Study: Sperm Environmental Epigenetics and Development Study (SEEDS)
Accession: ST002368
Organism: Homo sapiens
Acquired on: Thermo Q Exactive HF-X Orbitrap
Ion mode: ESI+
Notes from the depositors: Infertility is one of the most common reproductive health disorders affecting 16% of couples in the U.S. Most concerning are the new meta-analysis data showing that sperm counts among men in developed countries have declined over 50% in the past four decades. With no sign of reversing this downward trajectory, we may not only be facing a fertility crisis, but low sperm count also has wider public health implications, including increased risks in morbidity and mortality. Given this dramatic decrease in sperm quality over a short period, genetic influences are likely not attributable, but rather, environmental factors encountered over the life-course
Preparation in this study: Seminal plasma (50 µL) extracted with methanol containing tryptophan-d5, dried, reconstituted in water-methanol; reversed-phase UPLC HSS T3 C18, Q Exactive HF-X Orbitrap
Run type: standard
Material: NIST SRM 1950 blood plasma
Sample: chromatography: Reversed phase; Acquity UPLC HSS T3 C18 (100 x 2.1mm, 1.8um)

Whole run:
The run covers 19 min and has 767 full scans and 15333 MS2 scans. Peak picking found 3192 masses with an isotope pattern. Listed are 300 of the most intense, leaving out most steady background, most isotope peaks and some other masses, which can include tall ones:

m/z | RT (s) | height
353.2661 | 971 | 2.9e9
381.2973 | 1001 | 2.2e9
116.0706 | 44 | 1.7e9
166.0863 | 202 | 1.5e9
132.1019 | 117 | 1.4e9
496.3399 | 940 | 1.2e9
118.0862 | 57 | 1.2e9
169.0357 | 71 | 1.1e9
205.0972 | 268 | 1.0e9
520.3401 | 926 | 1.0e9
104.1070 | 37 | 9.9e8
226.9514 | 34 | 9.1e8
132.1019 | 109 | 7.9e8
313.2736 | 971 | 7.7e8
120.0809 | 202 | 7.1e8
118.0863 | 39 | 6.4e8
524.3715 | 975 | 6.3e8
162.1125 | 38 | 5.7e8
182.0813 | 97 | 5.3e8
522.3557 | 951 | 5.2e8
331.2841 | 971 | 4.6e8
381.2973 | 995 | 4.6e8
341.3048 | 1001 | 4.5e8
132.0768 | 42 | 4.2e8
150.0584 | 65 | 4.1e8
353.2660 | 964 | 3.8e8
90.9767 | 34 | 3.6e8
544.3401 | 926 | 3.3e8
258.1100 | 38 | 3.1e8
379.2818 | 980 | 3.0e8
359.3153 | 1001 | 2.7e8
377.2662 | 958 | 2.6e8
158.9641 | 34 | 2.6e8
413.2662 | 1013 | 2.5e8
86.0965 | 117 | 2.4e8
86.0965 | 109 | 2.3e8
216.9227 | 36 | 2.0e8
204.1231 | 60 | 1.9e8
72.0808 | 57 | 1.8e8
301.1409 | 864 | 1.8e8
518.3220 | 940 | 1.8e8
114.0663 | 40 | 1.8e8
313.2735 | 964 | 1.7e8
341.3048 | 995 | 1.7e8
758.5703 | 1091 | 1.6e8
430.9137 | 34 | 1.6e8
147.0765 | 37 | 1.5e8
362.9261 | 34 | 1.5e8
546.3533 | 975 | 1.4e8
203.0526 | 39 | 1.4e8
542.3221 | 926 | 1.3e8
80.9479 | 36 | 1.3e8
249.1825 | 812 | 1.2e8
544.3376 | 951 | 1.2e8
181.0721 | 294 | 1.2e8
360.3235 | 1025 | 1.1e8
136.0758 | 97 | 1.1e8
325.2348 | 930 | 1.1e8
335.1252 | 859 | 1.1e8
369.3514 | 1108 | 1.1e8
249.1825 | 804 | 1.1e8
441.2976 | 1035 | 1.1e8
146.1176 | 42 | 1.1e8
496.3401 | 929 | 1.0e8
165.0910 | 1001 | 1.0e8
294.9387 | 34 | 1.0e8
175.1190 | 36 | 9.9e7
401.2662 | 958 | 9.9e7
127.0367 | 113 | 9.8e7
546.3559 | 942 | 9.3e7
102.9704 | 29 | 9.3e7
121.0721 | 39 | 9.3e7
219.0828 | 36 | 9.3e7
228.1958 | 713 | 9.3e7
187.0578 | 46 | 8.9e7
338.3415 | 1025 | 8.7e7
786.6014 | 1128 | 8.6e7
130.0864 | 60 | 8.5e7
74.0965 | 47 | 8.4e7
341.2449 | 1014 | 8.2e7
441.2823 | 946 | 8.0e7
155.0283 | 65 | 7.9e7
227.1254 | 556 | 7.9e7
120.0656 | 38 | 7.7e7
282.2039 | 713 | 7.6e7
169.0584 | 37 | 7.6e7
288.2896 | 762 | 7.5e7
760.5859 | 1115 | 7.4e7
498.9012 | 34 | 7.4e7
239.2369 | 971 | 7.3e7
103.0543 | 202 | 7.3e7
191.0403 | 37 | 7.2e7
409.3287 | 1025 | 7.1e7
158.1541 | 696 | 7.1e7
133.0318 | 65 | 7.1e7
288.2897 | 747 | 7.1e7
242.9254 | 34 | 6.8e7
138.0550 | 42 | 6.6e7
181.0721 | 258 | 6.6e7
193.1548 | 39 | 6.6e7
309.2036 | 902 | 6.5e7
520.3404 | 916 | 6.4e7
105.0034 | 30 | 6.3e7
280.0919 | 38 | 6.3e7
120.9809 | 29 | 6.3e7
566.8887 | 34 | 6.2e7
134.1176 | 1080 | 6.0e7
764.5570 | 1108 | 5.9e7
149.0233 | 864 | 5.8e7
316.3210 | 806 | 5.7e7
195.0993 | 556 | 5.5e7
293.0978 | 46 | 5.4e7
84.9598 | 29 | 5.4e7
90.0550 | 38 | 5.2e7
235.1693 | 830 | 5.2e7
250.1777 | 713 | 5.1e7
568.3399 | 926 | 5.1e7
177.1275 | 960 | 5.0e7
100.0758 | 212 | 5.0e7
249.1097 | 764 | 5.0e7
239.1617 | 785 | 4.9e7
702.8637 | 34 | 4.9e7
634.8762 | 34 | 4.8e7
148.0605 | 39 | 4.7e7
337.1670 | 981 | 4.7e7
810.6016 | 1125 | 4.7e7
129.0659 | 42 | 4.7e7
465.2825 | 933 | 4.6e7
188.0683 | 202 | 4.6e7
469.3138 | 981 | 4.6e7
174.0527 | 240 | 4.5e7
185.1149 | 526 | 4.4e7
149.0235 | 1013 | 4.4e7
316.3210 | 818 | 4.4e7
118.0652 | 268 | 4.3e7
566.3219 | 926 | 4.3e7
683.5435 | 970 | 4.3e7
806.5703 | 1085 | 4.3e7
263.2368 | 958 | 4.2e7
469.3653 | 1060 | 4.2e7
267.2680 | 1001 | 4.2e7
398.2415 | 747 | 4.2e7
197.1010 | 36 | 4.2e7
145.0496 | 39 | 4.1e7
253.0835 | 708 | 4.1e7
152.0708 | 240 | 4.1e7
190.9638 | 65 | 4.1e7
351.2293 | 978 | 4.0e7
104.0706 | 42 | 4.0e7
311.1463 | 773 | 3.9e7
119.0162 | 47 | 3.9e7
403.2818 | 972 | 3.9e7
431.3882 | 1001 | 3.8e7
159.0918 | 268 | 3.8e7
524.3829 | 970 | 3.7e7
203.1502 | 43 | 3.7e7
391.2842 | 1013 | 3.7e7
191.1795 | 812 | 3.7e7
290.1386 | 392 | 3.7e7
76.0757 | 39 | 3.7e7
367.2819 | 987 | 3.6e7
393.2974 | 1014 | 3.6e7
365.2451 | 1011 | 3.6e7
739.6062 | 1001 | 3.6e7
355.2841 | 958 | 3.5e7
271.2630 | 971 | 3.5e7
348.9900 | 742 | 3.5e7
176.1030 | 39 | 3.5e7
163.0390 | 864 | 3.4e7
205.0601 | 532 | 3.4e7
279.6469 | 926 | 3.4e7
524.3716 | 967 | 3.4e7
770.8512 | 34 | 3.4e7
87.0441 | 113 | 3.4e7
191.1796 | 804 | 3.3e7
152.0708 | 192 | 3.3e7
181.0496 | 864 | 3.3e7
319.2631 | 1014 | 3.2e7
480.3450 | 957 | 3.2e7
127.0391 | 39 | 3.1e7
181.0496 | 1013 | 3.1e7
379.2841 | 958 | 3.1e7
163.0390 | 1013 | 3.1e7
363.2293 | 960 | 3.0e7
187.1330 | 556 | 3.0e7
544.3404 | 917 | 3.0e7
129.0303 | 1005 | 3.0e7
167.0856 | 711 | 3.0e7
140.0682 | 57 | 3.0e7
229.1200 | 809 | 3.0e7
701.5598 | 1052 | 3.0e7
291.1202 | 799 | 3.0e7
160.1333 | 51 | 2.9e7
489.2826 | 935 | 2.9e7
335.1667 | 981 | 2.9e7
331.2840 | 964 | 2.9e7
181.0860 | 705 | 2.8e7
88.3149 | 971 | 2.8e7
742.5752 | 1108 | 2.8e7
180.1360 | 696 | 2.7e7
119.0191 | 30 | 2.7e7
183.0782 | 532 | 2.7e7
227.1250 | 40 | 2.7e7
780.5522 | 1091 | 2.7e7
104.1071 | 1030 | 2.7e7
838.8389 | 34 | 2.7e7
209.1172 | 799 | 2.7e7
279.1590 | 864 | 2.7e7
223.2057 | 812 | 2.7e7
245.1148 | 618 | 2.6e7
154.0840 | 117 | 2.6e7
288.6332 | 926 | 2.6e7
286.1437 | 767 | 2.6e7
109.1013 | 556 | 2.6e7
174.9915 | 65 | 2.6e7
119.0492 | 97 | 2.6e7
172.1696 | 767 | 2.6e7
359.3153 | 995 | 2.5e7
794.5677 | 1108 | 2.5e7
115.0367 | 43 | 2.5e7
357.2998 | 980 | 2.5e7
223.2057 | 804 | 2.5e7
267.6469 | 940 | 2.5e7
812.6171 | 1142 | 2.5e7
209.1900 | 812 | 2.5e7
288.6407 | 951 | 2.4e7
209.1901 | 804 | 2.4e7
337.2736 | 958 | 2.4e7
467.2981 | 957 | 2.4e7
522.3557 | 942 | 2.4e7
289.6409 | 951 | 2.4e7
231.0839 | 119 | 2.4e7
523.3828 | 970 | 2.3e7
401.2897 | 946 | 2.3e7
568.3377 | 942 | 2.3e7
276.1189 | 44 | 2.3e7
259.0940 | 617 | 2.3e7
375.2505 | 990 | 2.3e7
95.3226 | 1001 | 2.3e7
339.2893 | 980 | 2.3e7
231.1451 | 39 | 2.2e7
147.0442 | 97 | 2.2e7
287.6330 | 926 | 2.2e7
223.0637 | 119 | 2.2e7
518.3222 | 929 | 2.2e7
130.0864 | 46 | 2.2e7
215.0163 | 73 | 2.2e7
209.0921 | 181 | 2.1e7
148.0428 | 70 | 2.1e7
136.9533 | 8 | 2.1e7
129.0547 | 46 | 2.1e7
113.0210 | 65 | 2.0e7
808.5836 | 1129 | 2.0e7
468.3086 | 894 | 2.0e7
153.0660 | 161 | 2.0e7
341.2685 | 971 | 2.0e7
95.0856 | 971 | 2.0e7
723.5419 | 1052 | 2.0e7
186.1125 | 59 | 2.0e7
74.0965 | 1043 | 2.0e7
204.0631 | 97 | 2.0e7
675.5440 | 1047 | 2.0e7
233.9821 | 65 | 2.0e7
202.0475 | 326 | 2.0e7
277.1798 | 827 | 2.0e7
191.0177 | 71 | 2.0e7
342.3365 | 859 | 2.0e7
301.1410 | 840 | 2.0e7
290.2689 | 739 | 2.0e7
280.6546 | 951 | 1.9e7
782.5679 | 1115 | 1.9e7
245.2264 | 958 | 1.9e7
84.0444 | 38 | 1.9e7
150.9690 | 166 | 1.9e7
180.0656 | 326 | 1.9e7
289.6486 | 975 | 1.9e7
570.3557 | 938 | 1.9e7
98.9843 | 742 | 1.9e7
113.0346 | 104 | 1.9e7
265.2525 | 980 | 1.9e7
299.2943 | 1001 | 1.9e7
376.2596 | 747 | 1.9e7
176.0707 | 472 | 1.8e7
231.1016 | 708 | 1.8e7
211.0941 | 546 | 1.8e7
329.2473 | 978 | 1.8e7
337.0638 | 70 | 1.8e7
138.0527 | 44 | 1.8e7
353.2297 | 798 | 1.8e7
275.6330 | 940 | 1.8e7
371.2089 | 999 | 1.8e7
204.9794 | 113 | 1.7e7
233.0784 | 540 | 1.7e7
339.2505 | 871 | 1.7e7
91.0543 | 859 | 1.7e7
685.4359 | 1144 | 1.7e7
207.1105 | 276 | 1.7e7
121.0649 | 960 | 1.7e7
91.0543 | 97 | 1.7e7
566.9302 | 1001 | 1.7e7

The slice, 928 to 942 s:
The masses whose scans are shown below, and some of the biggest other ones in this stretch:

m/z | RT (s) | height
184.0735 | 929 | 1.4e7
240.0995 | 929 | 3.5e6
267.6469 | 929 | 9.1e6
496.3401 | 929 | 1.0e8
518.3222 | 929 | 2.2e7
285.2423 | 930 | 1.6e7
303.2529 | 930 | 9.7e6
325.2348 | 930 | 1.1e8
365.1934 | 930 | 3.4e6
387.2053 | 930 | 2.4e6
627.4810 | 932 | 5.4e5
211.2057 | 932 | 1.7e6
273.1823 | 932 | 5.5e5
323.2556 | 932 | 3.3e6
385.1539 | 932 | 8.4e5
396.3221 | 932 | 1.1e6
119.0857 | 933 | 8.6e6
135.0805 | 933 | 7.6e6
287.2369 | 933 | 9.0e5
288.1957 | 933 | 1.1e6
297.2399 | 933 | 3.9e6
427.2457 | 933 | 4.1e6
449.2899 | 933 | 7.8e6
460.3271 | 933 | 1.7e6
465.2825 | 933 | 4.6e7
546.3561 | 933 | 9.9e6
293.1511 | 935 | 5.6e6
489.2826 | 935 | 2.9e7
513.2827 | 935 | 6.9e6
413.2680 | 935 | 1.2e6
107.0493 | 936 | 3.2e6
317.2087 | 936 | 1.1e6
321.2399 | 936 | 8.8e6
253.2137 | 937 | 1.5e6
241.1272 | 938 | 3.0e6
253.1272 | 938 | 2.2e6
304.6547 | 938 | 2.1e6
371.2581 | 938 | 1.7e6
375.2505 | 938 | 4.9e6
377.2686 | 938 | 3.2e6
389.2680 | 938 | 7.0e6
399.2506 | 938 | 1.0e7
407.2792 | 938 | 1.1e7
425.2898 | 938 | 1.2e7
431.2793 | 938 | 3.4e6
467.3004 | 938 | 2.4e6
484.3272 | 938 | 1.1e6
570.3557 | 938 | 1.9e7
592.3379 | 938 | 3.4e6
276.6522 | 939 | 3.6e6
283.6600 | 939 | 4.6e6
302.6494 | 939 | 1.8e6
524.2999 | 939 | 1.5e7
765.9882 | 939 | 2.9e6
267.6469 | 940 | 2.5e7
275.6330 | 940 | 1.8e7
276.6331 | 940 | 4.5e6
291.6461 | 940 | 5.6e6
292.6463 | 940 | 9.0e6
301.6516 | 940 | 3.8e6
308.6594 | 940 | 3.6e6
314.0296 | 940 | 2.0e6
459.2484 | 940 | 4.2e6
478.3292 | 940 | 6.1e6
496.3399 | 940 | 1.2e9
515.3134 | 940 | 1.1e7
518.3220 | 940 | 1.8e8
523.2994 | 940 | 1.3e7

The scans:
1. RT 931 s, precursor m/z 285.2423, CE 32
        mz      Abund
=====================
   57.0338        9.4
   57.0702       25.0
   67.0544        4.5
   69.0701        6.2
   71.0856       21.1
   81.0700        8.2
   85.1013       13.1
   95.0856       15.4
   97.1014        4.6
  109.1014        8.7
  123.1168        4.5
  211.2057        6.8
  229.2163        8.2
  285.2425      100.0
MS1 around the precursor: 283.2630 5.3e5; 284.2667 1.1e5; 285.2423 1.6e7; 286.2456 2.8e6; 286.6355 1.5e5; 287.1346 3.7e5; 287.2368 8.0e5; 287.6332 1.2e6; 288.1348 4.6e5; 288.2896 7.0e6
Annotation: Composition C17H33O3+; not identified further. (p = 1.00).
Fragment ions:
  285.2425 C17H33O3+ (precursor)
  229.2163 C14H29O2+
  211.2057 C14H27O+
  123.1168 C9H15+
  109.1014 C8H13+
  97.1014 C7H13+
  95.0856 C7H11+
  85.1013 C6H13+
  81.0700 C6H9+
  71.0856 C5H11+
  69.0701 C5H9+
  67.0544 C5H7+
  57.0702 C4H9+
  57.0338 C3H5O+

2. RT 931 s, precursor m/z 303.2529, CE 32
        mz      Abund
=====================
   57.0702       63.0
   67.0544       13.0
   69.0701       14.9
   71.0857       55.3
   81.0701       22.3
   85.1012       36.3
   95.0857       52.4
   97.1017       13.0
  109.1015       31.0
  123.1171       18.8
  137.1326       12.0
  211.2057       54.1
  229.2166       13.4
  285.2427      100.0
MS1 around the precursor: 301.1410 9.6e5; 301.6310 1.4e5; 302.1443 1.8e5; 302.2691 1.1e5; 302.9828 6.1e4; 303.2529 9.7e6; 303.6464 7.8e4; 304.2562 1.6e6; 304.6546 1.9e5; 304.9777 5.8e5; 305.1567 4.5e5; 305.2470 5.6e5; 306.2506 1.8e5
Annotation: Lipid MG 14:0 (C17H34O4, [M+H]+), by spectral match. Branching and the place of the chain on the backbone are not determined.
Fragment ions:
  285.2427 C17H33O3+
  229.2166 C14H29O2+
  211.2057 C14H27O+
  137.1326 C10H17+
  123.1171 C9H15+
  109.1015 C8H13+
  97.1017 C7H13+
  95.0857 C7H11+
  85.1012 C6H13+
  81.0701 C6H9+
  71.0857 C5H11+
  69.0701 C5H9+
  67.0544 C5H7+
  57.0702 C4H9+

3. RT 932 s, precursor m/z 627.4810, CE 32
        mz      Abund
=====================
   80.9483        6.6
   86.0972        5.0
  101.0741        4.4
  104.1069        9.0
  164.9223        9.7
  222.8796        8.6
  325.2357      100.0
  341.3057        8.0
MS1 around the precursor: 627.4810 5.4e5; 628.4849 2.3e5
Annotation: Probably MG 14:0, C17H34O4, as [2M+Na]+. Another ion of the same compound would help confirm this. (p = 0.83).
Fragment ions:
  341.3057 C21H41O3+
  325.2357 C17H34NaO4+

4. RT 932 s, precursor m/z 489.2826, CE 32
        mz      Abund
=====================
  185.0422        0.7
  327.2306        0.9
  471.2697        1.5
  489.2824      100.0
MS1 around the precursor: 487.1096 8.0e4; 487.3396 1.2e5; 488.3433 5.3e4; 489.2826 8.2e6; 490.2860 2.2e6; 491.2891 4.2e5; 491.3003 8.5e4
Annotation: Likely formula C26H42O7 ([M+Na]+, ion C26H42NaO7+). (p = 0.94).
Fragment ions:
  489.2824 C26H42NaO7+ (precursor)
  327.2306 C20H32NaO2+
  185.0422 C6H10NaO5+

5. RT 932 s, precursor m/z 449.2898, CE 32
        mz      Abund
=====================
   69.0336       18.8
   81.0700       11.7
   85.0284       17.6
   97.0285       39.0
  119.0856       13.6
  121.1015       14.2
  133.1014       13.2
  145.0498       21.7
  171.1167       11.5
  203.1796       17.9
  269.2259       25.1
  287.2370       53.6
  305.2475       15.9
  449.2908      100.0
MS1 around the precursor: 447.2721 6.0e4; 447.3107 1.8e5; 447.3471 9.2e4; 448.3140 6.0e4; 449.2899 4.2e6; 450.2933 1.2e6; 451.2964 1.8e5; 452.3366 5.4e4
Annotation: Composition C26H41O6+; not identified further. (p = 0.99).
Fragment ions:
  449.2908 C26H41O6+ (precursor)
  305.2475 C20H33O2+
  287.2370 C20H31O+
  269.2259 C20H29+
  203.1796 C15H23+
  171.1167 C13H15+
  145.0498 C6H9O4+
  133.1014 C10H13+
  121.1015 C9H13+
  119.0856 C9H11+
  97.0285 C5H5O2+
  85.0284 C4H5O2+
  81.0700 C6H9+
  69.0336 C4H5O+

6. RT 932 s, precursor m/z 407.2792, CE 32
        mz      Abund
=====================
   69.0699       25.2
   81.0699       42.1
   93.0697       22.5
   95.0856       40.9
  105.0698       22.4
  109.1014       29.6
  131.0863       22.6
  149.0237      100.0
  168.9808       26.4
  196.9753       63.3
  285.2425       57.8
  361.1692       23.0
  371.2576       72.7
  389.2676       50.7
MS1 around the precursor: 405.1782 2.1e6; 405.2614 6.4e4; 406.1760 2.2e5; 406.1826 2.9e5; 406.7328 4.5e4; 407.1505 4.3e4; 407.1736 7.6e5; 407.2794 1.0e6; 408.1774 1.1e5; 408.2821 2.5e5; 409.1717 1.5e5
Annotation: Neutral losses: 2 H2O to 371.2576. Small ions: 109.1014 C8H13+, 105.0698 C8H9+, 95.0856 C7H11+, 93.0697 C7H9+, 81.0699 C6H9+, 69.0699 C5H9+. No confident formula. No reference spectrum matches.

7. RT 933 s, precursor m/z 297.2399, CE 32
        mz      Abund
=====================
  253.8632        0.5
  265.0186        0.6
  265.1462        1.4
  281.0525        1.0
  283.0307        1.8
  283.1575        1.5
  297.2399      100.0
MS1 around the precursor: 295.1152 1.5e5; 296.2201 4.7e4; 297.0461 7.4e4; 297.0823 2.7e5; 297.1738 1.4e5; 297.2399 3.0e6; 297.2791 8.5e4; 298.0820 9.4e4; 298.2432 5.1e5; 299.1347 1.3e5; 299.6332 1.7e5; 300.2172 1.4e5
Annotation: Reads as siloxane background ion. A better scan would help confirm this. (p = 0.93)

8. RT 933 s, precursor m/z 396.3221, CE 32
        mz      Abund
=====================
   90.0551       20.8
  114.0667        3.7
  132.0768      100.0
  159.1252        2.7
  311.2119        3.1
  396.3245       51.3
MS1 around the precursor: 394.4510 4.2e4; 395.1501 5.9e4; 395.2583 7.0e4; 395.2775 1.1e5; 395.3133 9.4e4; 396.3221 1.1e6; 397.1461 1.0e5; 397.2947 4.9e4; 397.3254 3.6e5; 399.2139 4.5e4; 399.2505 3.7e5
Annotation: Likely formula C22H41N3O3 ([M+H]+, ion C22H42N3O3+). (p = 0.97).
Fragment ions:
  396.3245 C22H42N3O3+ (precursor)
  132.0768 C4H10N3O2+
  90.0551 C3H8NO2+

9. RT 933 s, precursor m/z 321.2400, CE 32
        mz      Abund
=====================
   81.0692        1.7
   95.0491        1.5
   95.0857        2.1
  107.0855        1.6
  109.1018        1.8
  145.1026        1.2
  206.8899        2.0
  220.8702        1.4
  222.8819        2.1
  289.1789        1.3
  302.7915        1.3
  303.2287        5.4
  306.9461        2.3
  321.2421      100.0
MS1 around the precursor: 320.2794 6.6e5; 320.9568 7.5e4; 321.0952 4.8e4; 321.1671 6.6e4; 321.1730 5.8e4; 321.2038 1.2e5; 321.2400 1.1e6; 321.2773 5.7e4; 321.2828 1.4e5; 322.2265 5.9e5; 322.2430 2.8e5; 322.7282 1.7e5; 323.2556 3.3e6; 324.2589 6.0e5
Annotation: Tentative composition C18H34NaO3+. (p = 0.66).
Fragment ions:
  321.2421 C18H34NaO3+ (precursor)
  303.2287 C18H32NaO2+
  109.1018 C8H13+
  107.0855 C8H11+
  95.0857 C7H11+
  95.0491 C6H7O+
  81.0692 C6H9+
Ranked candidates for C18H34O3 [M+Na]+:
  FA 18:1+1O, CCCCCCCCC1OC1CCCCCCCC(=O)O, p=0.09
  other, p=0.91

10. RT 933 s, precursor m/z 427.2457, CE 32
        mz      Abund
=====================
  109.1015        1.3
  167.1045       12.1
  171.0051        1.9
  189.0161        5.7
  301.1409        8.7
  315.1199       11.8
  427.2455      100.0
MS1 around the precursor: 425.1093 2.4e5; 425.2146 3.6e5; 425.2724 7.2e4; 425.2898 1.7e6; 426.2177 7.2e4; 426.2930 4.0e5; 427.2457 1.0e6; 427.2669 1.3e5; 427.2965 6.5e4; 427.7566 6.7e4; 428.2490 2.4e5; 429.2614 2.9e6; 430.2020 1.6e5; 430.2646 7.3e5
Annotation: Likely formula C24H36O5 ([M+Na]+, ion C24H36NaO5+). (p = 0.98).
Fragment ions:
  427.2455 C24H36NaO5+ (precursor)
  315.1199 C16H20NaO5+
  301.1409 C16H22NaO4+
  189.0161 C8H6NaO4+
  167.1045 C8H16NaO2+
  109.1015 C8H13+
Ranked candidates for C24H36O5 [M+Na]+:
  CCCCC(CC)COC(=O)c1ccccc1C(=O)OCC(CC)CCC(C)=O (in silico), p=0.08
  2-O-octanoyl 1-O-octyl benzene-1,2-dicarboxylate, CCCCCCCCOC(=O)c1ccccc1C(=O)OC(=O)CCCCCCC, p=0.05
  other, p=0.87

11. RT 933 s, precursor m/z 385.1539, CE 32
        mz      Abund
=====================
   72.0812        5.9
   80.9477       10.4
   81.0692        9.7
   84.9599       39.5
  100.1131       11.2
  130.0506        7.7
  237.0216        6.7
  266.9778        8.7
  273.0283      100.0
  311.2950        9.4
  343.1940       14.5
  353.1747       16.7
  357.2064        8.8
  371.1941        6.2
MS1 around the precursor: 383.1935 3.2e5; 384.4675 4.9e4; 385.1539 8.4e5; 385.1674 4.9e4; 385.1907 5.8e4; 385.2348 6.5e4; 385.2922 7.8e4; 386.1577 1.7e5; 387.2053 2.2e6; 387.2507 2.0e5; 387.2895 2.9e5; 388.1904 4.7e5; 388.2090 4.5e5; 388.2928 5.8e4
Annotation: Likely 2-Ethylhexyl diphenyl phosphate, CCCCC(CC)COP(=O)(Oc1ccccc1)Oc1ccccc1 (C20H27O4P, [M+Na]+). (p = 0.81).
Fragment ions:
  273.0283 C12H11NaO4P+
  81.0692 C6H9+
Ranked candidates for C20H27O4P [M+Na]+:
  2-Ethylhexyl diphenyl phosphate, CCCCC(CC)COP(=O)(Oc1ccccc1)Oc1ccccc1, p=0.81
  other, p=0.19

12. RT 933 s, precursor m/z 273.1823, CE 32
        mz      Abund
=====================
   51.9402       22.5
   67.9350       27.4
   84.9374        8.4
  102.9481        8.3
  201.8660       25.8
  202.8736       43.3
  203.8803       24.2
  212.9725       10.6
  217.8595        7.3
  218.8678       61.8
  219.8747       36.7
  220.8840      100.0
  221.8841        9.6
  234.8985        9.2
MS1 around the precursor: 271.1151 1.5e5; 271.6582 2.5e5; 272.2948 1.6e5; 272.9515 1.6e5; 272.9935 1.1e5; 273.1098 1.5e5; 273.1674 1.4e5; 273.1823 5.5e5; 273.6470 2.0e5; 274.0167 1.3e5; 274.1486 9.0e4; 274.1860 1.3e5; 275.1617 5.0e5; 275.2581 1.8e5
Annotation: Reads as inorganic or metal-containing ion. (p = 0.80) The spectrum may be mixed.

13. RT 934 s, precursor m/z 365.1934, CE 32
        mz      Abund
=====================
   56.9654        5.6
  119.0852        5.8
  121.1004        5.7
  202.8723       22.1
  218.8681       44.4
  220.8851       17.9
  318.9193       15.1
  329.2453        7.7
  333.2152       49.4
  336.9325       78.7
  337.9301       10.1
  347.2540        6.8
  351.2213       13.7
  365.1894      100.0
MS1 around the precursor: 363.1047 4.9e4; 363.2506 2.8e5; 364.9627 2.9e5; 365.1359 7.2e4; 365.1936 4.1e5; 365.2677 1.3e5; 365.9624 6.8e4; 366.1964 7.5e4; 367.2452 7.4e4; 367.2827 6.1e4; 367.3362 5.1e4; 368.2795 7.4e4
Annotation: Small ions: 119.0852 C9H11+. No confident formula. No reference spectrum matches. The spectrum may be mixed.

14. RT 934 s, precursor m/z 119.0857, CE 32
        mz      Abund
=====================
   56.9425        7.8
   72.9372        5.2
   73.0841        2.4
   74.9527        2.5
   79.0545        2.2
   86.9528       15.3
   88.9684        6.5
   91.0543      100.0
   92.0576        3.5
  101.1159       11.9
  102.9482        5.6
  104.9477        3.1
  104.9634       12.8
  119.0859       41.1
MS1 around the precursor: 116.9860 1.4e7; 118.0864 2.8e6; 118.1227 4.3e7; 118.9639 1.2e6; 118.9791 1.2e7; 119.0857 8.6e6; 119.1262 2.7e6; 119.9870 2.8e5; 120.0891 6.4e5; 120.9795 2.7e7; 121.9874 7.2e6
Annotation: Appears at about the same time as scan 5, whose fragments include this mass, so it may be a piece formed before the scan. Going by this scan only: Composition C9H11+; not identified further. Possibly formed in the source. (p = 0.98).
Fragment ions:
  119.0859 C9H11+ (precursor)
  91.0543 C7H7+

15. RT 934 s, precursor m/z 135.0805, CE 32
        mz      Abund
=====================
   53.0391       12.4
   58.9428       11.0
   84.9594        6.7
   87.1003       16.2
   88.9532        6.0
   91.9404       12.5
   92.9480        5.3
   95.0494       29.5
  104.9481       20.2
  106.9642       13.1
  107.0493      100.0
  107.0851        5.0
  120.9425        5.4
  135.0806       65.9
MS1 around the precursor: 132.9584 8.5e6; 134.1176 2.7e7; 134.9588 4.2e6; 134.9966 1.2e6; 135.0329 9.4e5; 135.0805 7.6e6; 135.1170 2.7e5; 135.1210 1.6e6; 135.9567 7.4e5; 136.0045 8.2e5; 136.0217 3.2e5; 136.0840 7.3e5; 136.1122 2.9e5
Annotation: Composition C9H11O+; not identified further. (p = 0.99).
Fragment ions:
  135.0806 C9H11O+ (precursor)
  107.0851 C8H11+
  107.0493 C7H7O+
  95.0494 C6H7O+
  53.0391 C4H5+

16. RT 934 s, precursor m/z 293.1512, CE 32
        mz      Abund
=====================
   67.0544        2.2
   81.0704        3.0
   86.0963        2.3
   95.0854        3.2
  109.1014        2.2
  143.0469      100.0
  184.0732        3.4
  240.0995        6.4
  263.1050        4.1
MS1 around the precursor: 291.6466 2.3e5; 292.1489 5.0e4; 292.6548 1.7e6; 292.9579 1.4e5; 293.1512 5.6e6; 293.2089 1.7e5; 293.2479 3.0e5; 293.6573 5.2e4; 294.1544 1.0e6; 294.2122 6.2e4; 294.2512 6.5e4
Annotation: Composition C18H22NaO2+; not identified further. Another ion of the same compound would help confirm this. (p = 0.98).
Fragment ions:
  263.1050 C16H16NaO2+
  143.0469 C8H8NaO+

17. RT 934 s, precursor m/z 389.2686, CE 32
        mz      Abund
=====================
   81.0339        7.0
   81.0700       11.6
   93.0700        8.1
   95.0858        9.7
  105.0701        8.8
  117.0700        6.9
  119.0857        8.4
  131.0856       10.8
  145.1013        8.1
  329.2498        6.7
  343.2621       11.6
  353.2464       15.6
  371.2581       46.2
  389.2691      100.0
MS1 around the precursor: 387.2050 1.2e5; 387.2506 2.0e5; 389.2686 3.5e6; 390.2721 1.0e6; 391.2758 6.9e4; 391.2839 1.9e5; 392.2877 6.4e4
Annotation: Composition C24H37O4+; not identified further. (p = 0.99).
Fragment ions:
  389.2691 C24H37O4+ (precursor)
  371.2581 C24H35O3+
  145.1013 C11H13+
  131.0856 C10H11+
  119.0857 C9H11+
  117.0700 C9H9+
  105.0701 C8H9+
  95.0858 C7H11+
  93.0700 C7H9+
  81.0700 C6H9+
  81.0339 C5H5O+

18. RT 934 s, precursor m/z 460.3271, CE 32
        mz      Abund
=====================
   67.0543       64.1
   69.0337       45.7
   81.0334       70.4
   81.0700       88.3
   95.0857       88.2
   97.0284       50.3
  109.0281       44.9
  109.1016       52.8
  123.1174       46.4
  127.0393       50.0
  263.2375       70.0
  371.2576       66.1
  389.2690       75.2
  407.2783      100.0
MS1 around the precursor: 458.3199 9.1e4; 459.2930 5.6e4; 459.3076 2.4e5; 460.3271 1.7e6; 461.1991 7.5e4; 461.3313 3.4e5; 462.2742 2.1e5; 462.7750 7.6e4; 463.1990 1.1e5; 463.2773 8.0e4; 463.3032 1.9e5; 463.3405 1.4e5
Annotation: Ranked ion formulas (unconfirmed): C24H46NO7+, score 0.88. Assuming C24H46NO7+: fragment formulas: 407.2783 C24H39O5+, 389.2690 C24H37O4+, 371.2576 C24H35O3+, 263.2375 C18H31O+, 127.0393 C6H7O3+, 123.1174 C9H15+, 109.1016 C8H13+, 109.0281 C6H5O2+, 97.0284 C5H5O2+, 95.0857 C7H11+, 81.0700 C6H9+, 81.0334 C5H5O+, 69.0337 C4H5O+, 67.0543 C5H7+. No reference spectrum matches.

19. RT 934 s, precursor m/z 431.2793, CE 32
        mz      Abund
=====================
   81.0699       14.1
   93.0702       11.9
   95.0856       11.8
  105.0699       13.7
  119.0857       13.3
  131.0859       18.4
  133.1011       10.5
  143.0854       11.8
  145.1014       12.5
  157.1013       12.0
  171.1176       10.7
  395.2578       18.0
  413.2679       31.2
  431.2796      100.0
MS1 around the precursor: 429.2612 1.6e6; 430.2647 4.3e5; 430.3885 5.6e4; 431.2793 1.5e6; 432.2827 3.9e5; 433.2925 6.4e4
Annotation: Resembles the [M+H]+ spectrum of Bufalin (CC12CCC(O)CC1CCC1C2CCC2(C)C(c3ccc(=O)oc3)CCC12O, m/z 387.2530); the precursor differs by +C2H4O. That gives C26H38O5 ([M+H]+). Treat the relationship as a lead only.
Fragment ions:
  431.2796 C26H39O5+ (precursor)
  413.2679 C26H37O4+
  395.2578 C26H35O3+
  171.1176 C13H15+
  157.1013 C12H13+
  145.1014 C11H13+
  143.0854 C11H11+
  133.1011 C10H13+
  131.0859 C10H11+
  119.0857 C9H11+
  105.0699 C8H9+
  95.0856 C7H11+
  93.0702 C7H9+
  81.0699 C6H9+

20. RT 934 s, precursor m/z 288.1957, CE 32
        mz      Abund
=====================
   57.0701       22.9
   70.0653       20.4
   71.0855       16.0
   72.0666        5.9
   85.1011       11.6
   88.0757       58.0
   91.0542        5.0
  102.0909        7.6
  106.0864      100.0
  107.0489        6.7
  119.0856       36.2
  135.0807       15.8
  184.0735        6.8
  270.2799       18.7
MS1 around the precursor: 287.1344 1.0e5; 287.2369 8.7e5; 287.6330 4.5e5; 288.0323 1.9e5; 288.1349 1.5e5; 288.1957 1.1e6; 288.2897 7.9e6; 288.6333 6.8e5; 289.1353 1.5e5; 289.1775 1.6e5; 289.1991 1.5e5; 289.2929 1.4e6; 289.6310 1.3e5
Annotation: Composition C18H26NO2+; not identified further. (p = 1.00).
Fragment ions:
  135.0807 C9H11O+
  119.0856 C9H11+
  107.0489 C7H7O+
  91.0542 C7H7+
  85.1011 C6H13+
  71.0855 C5H11+
  57.0701 C4H9+

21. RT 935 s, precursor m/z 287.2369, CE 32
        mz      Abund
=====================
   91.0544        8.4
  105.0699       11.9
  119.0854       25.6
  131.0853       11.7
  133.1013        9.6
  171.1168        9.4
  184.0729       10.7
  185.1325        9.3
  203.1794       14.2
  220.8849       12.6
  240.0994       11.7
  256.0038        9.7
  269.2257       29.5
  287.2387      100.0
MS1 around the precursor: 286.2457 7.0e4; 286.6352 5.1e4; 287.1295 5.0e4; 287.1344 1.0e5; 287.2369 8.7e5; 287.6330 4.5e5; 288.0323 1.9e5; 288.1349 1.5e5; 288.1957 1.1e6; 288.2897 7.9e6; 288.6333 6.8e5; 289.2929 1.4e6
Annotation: Neutral losses: H2O to 269.2257. Small ions: 171.1168 C13H15+, 133.1013 C10H13+, 131.0853 C10H11+, 119.0854 C9H11+, 105.0699 C8H9+, 91.0544 C7H7+. Possible markers: 91.0544 (benzyl or tropylium). No confident formula. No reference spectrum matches.

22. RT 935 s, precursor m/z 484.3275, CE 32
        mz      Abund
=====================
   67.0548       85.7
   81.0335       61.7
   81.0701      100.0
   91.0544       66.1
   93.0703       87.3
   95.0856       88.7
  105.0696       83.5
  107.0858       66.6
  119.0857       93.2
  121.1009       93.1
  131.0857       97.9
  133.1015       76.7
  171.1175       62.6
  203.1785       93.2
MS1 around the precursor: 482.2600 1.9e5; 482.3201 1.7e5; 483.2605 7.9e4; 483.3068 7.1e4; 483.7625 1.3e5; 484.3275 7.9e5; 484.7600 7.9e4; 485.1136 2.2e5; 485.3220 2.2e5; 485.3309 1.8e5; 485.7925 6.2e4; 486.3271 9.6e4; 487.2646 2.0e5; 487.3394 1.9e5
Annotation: Likely formula C26H42O7 ([M+NH4]+, ion C26H46NO7+). (p = 0.86).
Fragment ions:
  171.1175 C13H15+
  133.1015 C10H13+
  131.0857 C10H11+
  121.1009 C9H13+
  119.0857 C9H11+
  107.0858 C8H11+
  105.0696 C8H9+
  95.0856 C7H11+
  93.0703 C7H9+
  91.0544 C7H7+
  81.0701 C6H9+
  81.0335 C5H5O+
  67.0548 C5H7+

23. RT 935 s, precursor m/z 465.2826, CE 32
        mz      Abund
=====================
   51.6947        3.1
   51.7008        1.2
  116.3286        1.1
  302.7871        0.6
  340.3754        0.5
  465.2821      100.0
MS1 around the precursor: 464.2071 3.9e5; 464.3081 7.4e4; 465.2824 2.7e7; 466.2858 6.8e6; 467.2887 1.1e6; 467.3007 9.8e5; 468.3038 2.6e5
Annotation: Tentative composition C24H42NaO7+. A better scan would help confirm this.

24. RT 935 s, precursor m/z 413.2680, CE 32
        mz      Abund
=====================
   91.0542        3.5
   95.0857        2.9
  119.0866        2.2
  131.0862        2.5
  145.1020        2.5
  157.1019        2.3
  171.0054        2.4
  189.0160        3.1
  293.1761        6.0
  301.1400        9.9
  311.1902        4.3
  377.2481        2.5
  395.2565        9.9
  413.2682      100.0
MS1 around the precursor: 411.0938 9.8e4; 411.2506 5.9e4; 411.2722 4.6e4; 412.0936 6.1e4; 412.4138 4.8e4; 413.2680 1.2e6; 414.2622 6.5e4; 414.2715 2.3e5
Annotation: Composition C26H37O4+; not identified further. A better scan would help confirm this.

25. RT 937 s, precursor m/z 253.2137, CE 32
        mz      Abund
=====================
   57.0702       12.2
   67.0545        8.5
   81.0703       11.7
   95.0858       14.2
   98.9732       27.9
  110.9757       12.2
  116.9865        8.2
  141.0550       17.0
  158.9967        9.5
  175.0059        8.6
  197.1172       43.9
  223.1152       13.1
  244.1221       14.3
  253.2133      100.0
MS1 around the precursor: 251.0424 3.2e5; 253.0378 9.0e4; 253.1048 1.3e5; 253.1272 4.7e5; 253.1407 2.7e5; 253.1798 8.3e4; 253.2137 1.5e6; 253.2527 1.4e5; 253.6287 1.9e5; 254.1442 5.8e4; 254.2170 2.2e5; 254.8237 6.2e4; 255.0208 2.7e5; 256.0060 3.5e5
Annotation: Small ions: 57.0702 C4H9+. No confident formula. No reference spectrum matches.

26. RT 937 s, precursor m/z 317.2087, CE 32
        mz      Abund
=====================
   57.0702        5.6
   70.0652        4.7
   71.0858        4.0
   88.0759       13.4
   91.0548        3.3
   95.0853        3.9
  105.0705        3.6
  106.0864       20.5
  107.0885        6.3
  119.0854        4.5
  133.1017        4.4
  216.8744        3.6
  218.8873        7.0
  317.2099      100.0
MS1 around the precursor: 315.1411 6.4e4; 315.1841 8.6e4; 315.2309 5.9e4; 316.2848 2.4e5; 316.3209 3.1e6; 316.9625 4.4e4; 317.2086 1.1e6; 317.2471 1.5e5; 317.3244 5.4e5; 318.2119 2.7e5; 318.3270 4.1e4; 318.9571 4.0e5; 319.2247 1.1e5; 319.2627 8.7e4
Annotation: Small ions: 133.1017 C10H13+, 119.0854 C9H11+, 106.0864 C4H12NO2+, 105.0705 C8H9+, 95.0853 C7H11+, 91.0548 C7H7+, 88.0759 C4H10NO+, 71.0858 C5H11+, 70.0652 C4H8N+, 57.0702 C4H9+. Possible markers: 91.0548 (benzyl or tropylium), 70.0652 (proline immonium). No confident formula. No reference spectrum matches.

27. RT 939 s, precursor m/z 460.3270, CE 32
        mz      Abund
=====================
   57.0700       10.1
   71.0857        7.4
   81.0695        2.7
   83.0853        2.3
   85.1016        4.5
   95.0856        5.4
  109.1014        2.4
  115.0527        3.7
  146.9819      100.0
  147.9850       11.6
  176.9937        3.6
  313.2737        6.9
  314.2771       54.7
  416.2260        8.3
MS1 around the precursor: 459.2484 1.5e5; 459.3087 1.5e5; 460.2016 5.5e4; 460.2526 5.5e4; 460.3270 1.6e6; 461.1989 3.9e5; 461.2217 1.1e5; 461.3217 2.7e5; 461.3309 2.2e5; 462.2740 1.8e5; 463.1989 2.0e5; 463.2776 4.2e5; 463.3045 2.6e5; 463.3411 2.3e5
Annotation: Composition C24H46NO7+; not identified further. A better scan would help confirm this.

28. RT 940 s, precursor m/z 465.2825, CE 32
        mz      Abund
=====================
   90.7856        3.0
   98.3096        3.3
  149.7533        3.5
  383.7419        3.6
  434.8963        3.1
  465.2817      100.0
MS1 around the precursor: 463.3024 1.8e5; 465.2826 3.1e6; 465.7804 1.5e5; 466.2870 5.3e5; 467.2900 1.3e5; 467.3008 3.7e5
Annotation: Tentative composition C24H42NaO7+. A better scan would help confirm this.

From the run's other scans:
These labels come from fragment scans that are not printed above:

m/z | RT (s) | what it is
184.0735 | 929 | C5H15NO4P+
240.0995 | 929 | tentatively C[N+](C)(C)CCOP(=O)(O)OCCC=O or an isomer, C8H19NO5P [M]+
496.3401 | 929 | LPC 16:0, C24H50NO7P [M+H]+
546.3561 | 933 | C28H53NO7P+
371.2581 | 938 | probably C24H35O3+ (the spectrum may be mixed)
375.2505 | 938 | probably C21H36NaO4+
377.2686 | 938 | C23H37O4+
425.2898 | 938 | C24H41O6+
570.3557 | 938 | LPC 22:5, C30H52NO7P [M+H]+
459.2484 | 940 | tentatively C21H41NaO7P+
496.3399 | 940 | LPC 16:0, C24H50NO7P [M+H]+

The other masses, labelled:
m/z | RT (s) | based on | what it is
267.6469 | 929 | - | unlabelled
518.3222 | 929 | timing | probably [M+Na]+ of the molecule that gives 496.3401 (LPC 16:0)
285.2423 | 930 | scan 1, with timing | probably [M+H-H2O]+ of the molecule that gives 303.2529 (putatively MG 14:0)
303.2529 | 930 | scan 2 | putatively MG 14:0, C17H34O4 [M+H]+
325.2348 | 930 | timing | probably [M+Na]+ of the molecule that gives 303.2529 (putatively MG 14:0)
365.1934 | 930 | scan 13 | unlabelled
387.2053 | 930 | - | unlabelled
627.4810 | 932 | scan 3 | likely MG 14:0, C17H34O4 [2M+Na]+
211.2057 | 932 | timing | probably an in-source fragment of the molecule that gives 303.2529 (putatively MG 14:0)
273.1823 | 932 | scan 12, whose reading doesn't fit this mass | unlabelled
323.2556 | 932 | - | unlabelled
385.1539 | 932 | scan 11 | likely 2-Ethylhexyl diphenyl phosphate, C20H27O4P [M+Na]+, usually a lab contaminant
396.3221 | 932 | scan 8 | probably C22H41N3O3 [M+H]+
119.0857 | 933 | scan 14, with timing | C9H11+, probably an in-source fragment of the molecule that gives 449.2899 (C26H41O6+)
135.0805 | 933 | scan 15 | C9H11O+
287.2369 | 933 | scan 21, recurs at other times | unlabelled (perhaps background, or a peak's tail)
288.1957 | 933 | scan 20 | C18H26NO2+
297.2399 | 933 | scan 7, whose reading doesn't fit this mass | unlabelled
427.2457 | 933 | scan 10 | probably C24H36O5 [M+Na]+
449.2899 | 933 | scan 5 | C26H41O6+
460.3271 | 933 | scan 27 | probably C24H46NO7+
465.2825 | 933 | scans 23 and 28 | tentatively C24H42NaO7+
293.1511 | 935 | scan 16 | probably C18H22NaO2+
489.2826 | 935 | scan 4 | probably C26H42O7 [M+Na]+
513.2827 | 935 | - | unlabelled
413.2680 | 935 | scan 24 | probably C26H37O4+
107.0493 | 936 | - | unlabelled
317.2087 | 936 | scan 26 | unlabelled
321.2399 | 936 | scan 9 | tentatively C18H34NaO3+
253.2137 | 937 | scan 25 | unlabelled
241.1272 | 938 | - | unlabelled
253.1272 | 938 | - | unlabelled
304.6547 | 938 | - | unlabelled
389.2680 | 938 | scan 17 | C24H37O4+
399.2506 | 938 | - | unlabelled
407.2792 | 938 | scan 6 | unlabelled
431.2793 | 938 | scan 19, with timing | probably [M+H-2H2O]+ of the molecule that gives 484.3272 (C26H42O7)
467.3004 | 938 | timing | probably [M+H]+ of the molecule that gives 484.3272 (C26H42O7)
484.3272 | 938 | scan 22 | probably C26H42O7 [M+NH4]+
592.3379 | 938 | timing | probably [M+Na]+ of the molecule that gives 570.3557 (LPC 22:5)
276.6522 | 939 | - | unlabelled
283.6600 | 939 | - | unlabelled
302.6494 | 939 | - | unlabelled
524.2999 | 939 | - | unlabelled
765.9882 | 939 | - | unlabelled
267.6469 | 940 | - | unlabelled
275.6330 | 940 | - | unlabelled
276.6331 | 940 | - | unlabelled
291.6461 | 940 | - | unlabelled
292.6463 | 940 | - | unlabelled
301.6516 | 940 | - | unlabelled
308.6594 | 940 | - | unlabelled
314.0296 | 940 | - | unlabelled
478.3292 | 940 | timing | probably [M+H-H2O]+ of the molecule that gives 496.3399 (LPC 16:0)
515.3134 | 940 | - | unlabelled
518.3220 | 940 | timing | probably [M+Na]+ of the molecule that gives 496.3399 (LPC 16:0)
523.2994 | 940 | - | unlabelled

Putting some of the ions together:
- At 929 s, 2 masses probably come from one molecule, LPC 16:0 (C24H50NO7P): 496.3401 [M+H]+ and 518.3222 [M+Na]+.
- At 930 s, 4 masses probably come from one molecule, putatively MG 14:0 (C17H34O4): 303.2529 [M+H]+, 325.2348 [M+Na]+, 285.2423 [M+H-H2O]+ and 211.2057 fragment.
- At 938 s, 2 masses probably come from one molecule, LPC 22:5 (C30H52NO7P): 570.3557 [M+H]+ and 592.3379 [M+Na]+.
- At 938 s, 3 masses probably come from one molecule, C26H42O7: 484.3272 [M+NH4]+, 467.3004 [M+H]+ and 431.2793 [M+H-2H2O]+.
- At 940 s, 3 masses probably come from one molecule, LPC 16:0 (C24H50NO7P): 496.3399 [M+H]+, 518.3220 [M+Na]+ and 478.3292 [M+H-H2O]+.